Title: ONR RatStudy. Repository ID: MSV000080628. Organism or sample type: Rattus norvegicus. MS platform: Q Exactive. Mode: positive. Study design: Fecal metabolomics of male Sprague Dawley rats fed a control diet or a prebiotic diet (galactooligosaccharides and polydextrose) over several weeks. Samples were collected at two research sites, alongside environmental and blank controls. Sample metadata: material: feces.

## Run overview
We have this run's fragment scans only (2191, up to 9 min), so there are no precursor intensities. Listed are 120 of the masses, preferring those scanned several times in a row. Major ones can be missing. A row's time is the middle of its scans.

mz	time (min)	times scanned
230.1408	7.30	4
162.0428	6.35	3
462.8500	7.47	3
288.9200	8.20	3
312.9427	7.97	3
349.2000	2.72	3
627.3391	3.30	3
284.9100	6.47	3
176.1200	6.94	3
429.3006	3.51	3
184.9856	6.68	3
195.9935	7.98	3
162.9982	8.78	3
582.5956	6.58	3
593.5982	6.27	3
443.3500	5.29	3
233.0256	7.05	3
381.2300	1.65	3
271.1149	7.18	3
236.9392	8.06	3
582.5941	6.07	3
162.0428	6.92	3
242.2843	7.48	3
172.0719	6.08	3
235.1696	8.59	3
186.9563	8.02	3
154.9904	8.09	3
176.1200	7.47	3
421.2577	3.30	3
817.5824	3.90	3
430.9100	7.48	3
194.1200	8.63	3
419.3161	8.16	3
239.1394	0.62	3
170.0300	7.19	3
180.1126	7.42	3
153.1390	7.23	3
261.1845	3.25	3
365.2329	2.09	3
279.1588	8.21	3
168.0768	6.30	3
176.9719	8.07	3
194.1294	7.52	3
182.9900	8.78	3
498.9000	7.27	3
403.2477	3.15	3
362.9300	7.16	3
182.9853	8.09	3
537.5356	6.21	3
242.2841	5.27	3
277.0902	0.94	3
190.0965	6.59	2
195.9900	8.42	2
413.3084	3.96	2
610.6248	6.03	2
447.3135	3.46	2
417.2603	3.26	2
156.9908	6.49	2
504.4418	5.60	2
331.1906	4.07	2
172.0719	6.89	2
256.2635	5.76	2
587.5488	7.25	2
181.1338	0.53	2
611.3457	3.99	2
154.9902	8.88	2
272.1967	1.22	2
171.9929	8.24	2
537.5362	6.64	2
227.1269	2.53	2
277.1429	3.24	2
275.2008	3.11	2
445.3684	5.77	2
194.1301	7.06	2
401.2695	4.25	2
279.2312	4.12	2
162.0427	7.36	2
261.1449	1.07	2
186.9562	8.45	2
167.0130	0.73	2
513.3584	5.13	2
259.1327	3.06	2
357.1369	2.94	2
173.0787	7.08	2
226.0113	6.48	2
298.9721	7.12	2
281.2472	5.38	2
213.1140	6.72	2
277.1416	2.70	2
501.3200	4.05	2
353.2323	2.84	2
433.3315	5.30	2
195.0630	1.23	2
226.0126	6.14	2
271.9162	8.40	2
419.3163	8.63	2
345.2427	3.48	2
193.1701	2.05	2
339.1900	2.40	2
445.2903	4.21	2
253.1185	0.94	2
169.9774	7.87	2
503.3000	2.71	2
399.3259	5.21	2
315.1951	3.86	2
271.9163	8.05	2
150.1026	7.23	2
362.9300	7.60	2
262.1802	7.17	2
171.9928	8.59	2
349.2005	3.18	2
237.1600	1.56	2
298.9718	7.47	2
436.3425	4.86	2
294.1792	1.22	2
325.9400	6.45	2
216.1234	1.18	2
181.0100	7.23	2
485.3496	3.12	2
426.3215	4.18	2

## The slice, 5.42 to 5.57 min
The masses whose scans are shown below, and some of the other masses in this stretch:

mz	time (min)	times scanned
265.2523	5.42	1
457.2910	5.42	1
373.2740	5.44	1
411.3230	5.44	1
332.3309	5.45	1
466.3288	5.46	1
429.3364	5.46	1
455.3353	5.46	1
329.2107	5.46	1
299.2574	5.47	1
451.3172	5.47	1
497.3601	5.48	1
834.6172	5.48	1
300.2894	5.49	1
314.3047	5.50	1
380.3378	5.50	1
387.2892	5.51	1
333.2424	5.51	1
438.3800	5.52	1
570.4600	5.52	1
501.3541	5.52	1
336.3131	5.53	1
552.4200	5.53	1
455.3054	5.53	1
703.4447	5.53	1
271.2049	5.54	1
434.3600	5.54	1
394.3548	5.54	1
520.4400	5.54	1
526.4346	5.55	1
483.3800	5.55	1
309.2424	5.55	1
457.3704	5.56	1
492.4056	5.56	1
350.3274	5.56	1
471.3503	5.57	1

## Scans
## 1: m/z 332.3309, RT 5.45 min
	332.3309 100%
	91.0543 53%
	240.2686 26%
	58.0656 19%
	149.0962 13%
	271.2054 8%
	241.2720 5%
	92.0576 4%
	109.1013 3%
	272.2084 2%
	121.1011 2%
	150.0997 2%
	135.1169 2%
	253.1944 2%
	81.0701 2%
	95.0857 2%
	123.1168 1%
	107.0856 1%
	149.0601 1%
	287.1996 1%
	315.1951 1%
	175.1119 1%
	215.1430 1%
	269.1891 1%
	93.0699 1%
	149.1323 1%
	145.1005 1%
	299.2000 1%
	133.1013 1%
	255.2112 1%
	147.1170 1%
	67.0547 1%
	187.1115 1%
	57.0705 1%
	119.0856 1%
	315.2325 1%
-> Tentatively Benzyl-dimethyl-tetradecylammonium, CCCCCCCCCCCCCC[N+](C)(C)Cc1ccccc1 or a related isomer (C23H42N, [M]+).

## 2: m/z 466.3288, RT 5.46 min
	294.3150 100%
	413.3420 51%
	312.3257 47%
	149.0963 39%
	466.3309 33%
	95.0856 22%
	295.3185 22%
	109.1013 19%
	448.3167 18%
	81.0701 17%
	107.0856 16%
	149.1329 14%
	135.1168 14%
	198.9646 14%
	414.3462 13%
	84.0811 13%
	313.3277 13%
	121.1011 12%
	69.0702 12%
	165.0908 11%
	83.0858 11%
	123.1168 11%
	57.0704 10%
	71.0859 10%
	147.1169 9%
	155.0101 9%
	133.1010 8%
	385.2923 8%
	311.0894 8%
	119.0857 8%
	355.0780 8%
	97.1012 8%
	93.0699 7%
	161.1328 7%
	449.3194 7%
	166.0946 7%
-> Peaks explained: 312.3257 C20H42NO+, 294.3150 C20H40N+, 149.0963 C10H13O+, 95.0856 C7H11+. Likely formula C23H48NO6P ([M+H]+, ion C23H49NO6P+).

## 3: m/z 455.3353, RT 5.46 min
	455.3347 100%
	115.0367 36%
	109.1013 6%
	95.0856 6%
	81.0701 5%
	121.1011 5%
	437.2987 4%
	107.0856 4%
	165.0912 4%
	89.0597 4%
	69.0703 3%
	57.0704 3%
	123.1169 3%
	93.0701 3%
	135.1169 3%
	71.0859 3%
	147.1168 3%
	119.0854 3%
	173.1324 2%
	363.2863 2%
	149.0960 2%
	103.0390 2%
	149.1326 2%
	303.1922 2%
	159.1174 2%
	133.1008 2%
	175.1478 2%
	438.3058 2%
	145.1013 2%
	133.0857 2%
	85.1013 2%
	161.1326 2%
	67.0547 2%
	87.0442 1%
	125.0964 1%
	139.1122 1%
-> Best ion formula, uncertain: C24H48NaO6+. This scan alone may not settle the call.

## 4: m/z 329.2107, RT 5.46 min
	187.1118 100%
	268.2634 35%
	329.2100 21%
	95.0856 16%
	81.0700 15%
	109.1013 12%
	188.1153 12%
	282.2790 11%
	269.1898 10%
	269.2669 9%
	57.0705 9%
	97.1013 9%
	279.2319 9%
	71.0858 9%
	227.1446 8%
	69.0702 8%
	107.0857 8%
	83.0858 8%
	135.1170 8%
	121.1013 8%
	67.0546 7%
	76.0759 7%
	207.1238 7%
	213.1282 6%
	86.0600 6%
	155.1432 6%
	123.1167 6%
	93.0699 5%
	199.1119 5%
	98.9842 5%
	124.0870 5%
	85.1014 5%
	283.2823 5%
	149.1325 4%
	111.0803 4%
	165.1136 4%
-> Best ion formula, uncertain: C21H29O3+.

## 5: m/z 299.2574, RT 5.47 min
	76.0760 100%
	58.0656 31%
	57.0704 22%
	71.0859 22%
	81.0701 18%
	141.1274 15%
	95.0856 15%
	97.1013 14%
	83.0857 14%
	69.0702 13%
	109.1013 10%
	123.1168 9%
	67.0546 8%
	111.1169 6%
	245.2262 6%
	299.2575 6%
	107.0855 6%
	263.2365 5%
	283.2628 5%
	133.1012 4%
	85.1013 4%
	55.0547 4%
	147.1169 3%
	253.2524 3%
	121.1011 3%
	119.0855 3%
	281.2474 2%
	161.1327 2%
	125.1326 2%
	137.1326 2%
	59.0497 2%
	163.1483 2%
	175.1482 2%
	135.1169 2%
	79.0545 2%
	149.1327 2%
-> The ion is C18H35O3+.

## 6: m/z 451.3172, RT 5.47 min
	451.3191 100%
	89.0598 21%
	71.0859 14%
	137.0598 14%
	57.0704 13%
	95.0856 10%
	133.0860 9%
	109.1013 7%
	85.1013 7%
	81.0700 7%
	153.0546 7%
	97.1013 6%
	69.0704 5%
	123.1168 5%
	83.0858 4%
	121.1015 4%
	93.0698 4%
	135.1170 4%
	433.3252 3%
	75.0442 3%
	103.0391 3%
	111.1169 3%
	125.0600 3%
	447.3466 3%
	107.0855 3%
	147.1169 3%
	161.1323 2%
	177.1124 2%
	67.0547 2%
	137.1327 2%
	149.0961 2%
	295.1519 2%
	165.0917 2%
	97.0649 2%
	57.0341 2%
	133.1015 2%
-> Peaks explained: 137.0598 C8H9O2+, 71.0859 C5H11+, 57.0704 C4H9+. Likely formula C28H44O3 ([M+Na]+, ion C28H44NaO3+).

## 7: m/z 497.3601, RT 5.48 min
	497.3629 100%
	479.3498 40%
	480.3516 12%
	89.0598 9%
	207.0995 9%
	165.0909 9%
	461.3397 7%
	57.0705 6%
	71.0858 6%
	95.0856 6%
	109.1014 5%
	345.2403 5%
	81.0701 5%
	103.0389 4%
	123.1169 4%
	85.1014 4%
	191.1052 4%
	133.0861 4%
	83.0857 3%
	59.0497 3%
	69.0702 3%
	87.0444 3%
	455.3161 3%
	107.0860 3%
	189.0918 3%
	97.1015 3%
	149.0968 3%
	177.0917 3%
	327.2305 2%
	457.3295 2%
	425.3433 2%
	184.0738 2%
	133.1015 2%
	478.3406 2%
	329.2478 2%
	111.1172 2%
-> Likely formula C30H50O4 ([M+Na]+, ion C30H50NaO4+). Class: Prenol lipids.
Chance of each structure for C30H50O4 [M+Na]+:
- CC(C)=CCCC(C)=CC(O)CC(C)=CCCC1(C)C(CCCO)C(=C(C)C=O)CCC1(C)O 19%
- Isoiridogermanal, CC(C)=CCCC(C)=CCC(O)C(C)=CCCC1(C)C(CCCO)C(=C(C)C=O)CCC1(C)O 9%
- not listed 72%

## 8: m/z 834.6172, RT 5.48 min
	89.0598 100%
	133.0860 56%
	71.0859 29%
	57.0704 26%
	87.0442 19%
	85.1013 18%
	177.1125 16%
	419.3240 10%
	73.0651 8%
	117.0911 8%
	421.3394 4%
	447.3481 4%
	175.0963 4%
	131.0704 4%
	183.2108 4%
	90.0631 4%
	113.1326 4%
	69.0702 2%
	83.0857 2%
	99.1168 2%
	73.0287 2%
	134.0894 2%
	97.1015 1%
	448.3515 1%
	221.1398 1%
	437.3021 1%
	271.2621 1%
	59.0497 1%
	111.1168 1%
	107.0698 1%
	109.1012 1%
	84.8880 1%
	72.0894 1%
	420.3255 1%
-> Fragments: 133.0860 C6H13O3+, 89.0598 C4H9O2+, 71.0859 C5H11+. Likely formula C41H84O15 ([M+NH4]+, ion C41H88NO15+). Class: Organooxygen compounds.
Chance of each structure for C41H84O15 [M+NH4]+:
- CCCCCCCCCCCCCOCCOCCOCCOCCOCCOCCOCCOCCOCCOCCOCCOCCOCCOCCO 28%
- CC(C)CCCCCCCCCCOCCOCCOCCOCCOCCOCCOCCOCCOCCOCCOCCOCCOCCOCCO 6%
- not listed 66%

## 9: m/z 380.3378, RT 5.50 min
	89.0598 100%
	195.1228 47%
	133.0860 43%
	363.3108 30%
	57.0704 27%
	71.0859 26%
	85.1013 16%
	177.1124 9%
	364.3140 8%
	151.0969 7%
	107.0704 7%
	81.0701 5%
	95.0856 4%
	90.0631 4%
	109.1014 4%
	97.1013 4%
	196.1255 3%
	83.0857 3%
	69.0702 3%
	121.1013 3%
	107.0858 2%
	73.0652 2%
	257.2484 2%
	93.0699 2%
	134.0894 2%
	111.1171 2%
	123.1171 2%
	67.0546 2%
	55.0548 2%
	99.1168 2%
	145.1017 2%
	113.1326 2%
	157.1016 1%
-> Likely 3,6,9,12-Tetraoxatetracosan-1-ol, CCCCCCCCCCCCOCCOCCOCCOCCO or a close isomer (C20H42O5, [M+NH4]+).

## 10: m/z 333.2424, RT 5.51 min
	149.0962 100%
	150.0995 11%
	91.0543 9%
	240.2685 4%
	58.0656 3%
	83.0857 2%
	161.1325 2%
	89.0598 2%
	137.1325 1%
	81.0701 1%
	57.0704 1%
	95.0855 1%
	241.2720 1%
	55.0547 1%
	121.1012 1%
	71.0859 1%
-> Likely formula C21H32O3 ([M+H]+, ion C21H33O3+). Another ion of the same compound would help confirm this.

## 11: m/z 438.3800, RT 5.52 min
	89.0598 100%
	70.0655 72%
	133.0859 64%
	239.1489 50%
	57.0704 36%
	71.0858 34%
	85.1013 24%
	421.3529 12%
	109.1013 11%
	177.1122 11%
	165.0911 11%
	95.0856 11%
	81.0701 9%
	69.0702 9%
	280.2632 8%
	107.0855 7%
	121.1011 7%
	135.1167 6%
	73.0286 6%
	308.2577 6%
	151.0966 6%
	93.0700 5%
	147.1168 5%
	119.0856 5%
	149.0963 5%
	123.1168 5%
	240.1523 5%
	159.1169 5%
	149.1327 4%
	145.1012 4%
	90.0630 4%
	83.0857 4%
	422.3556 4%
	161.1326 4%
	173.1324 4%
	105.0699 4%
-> Fragments: 239.1489 C10H23O6+, 71.0858 C5H11+, 57.0704 C4H9+. Best ion formula, uncertain: C23H52NO6+.

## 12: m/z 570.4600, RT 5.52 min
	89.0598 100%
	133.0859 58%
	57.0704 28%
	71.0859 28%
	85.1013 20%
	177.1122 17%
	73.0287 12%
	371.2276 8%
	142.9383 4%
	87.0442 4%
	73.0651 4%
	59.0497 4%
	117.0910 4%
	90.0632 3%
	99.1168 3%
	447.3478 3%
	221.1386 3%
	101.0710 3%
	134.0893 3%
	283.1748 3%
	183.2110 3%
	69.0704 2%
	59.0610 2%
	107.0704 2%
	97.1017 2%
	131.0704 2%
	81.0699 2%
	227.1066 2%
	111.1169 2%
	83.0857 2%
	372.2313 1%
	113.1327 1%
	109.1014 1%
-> Tentatively CCCCCCCCCCCCCOCCOCCOCCOCCOCCOCCOCCOCCO or a related isomer (C29H60O9, [M+NH4]+).
Chance of each structure for C29H60O9 [M+NH4]+:
- CCCCCCCCCCCCCOCCOCCOCCOCCOCCOCCOCCOCCO 41%
- CC(C)CCCCCCCCCCOCCOCCOCCOCCOCCOCCOCCOCCO 10%
- not listed 49%

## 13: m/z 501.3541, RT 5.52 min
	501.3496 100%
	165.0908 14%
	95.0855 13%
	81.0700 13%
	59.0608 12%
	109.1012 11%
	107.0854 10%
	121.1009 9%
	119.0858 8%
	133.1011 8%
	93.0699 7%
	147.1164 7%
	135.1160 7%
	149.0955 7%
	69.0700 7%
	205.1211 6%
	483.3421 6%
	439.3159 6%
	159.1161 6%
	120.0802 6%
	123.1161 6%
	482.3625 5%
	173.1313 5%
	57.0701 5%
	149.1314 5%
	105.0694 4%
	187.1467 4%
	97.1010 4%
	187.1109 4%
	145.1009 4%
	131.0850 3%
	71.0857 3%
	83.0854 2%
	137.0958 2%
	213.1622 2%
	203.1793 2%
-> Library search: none. Formula candidates: C26H49N2O7+, score 0.56. If right, neutral C26H48N2O7, [M+H]+. Losses from the precursor: H2O to 483.3421. Small ions: 109.1012 C8H13+, 107.0854 C8H11+, 95.0855 C7H11+, 81.0700 C6H9+, 59.0608 C2H7N2+.

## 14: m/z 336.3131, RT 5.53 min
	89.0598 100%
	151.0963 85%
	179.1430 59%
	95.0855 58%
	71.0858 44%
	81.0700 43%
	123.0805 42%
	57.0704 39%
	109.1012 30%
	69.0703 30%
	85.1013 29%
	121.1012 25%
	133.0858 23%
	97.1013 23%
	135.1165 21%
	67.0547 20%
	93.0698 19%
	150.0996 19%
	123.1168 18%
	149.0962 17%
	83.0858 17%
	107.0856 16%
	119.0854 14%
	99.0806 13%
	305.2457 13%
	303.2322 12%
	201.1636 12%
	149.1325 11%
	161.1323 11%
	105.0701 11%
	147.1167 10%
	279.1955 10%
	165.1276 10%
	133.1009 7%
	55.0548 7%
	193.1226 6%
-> Fragments: 179.1430 C12H19O+, 151.0963 C6H15O4+, 95.0855 C7H11+, 71.0858 C5H11+. Tentatively Triethylene Glycol Monododecyl Ether, CCCCCCCCCCCCOCCOCCOCCO or a related isomer (C18H38O4, [M+NH4]+).

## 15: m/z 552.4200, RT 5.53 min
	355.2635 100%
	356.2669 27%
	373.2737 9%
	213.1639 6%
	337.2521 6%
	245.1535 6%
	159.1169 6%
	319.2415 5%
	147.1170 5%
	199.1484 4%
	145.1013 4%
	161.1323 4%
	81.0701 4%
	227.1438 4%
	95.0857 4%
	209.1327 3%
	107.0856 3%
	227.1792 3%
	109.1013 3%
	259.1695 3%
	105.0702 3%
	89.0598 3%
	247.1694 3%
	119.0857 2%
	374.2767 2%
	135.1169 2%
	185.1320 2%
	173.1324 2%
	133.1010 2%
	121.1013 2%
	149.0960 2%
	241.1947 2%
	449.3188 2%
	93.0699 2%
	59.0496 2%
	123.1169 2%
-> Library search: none. Formula candidates: C32H59NO4P+, score 0.11. Small ions: 159.1169 C12H15+.

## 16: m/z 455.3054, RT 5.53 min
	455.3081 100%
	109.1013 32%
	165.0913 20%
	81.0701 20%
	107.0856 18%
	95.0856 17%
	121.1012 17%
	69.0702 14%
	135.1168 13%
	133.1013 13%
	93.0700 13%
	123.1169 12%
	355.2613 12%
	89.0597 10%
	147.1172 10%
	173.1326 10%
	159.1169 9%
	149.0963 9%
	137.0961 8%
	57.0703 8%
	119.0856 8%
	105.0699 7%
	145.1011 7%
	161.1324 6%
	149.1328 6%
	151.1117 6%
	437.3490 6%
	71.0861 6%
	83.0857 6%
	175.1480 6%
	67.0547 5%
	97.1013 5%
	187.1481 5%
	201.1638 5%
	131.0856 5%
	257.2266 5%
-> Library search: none. Formula: undetermined. Small ions: 109.1013 C8H13+, 107.0856 C8H11+, 95.0856 C7H11+, 81.0701 C6H9+, 69.0702 C5H9+.

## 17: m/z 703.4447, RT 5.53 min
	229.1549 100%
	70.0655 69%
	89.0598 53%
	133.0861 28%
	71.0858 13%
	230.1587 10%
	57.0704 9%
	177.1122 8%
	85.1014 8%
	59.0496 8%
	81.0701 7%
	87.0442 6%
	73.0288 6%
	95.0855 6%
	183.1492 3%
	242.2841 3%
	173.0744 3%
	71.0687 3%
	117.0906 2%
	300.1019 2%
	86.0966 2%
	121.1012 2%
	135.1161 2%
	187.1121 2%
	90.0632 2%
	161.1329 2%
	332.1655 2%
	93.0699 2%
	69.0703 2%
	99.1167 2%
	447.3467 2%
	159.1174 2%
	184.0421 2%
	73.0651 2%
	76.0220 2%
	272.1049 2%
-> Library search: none. Formula: undetermined. Small ions: 89.0598 C4H9O2+, 85.1014 C6H13+, 71.0858 C5H11+, 70.0655 C4H8N+, 57.0704 C4H9+. Often a marker: 89.0598 (polyethylene glycol unit), 70.0655 (proline immonium); isomers are possible.

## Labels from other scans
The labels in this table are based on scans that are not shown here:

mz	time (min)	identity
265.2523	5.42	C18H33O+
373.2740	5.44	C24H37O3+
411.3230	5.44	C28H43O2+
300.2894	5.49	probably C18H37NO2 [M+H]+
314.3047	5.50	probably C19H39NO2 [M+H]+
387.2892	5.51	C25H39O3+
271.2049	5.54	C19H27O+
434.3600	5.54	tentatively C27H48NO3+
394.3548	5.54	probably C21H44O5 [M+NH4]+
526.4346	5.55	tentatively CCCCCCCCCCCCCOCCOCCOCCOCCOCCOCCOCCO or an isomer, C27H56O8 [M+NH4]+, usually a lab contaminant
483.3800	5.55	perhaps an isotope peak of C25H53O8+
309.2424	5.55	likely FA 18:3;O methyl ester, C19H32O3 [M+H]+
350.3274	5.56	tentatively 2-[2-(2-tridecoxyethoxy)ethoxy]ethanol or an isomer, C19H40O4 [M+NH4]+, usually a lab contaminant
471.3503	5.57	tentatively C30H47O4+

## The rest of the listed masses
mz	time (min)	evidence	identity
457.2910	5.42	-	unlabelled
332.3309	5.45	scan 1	tentatively Benzyl-dimethyl-tetradecylammonium or an isomer, C23H42N [M]+, usually a lab contaminant
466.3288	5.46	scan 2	probably C23H48NO6P [M+H]+
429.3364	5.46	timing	probably [M+H]+ of the molecule that gives 451.3172 (C28H44O3)
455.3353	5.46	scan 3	tentatively C24H48NaO6+
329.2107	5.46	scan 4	tentatively C21H29O3+
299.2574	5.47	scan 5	C18H35O3+
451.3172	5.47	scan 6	probably C28H44O3 [M+Na]+
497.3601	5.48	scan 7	probably C30H50O4 [M+Na]+
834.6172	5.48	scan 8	probably C41H84O15 [M+NH4]+
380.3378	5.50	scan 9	likely 3,6,9,12-Tetraoxatetracosan-1-ol or an isomer, C20H42O5 [M+NH4]+, usually a lab contaminant
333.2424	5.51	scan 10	probably C21H32O3 [M+H]+
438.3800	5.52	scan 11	tentatively C23H52NO6+
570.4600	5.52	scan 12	tentatively CCCCCCCCCCCCCOCCOCCOCCOCCOCCOCCOCCOCCO or an isomer, C29H60O9 [M+NH4]+, usually a lab contaminant
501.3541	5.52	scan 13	unlabelled
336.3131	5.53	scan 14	tentatively Triethylene Glycol Monododecyl Ether or an isomer, C18H38O4 [M+NH4]+, usually a lab contaminant
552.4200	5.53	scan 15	unlabelled
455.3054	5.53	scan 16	unlabelled
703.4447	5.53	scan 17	unlabelled
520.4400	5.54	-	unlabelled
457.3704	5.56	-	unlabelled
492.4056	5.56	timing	probably [M+NH4]+ of the molecule that gives 497.3601 (C30H50O4)

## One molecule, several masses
- At 5.47 min, 2 masses probably come from one molecule, C28H44O3: 451.3172 [M+Na]+ and 429.3364 [M+H]+.
- At 5.48 min, 2 masses probably come from one molecule, C30H50O4: 497.3601 [M+Na]+ and 492.4056 [M+NH4]+.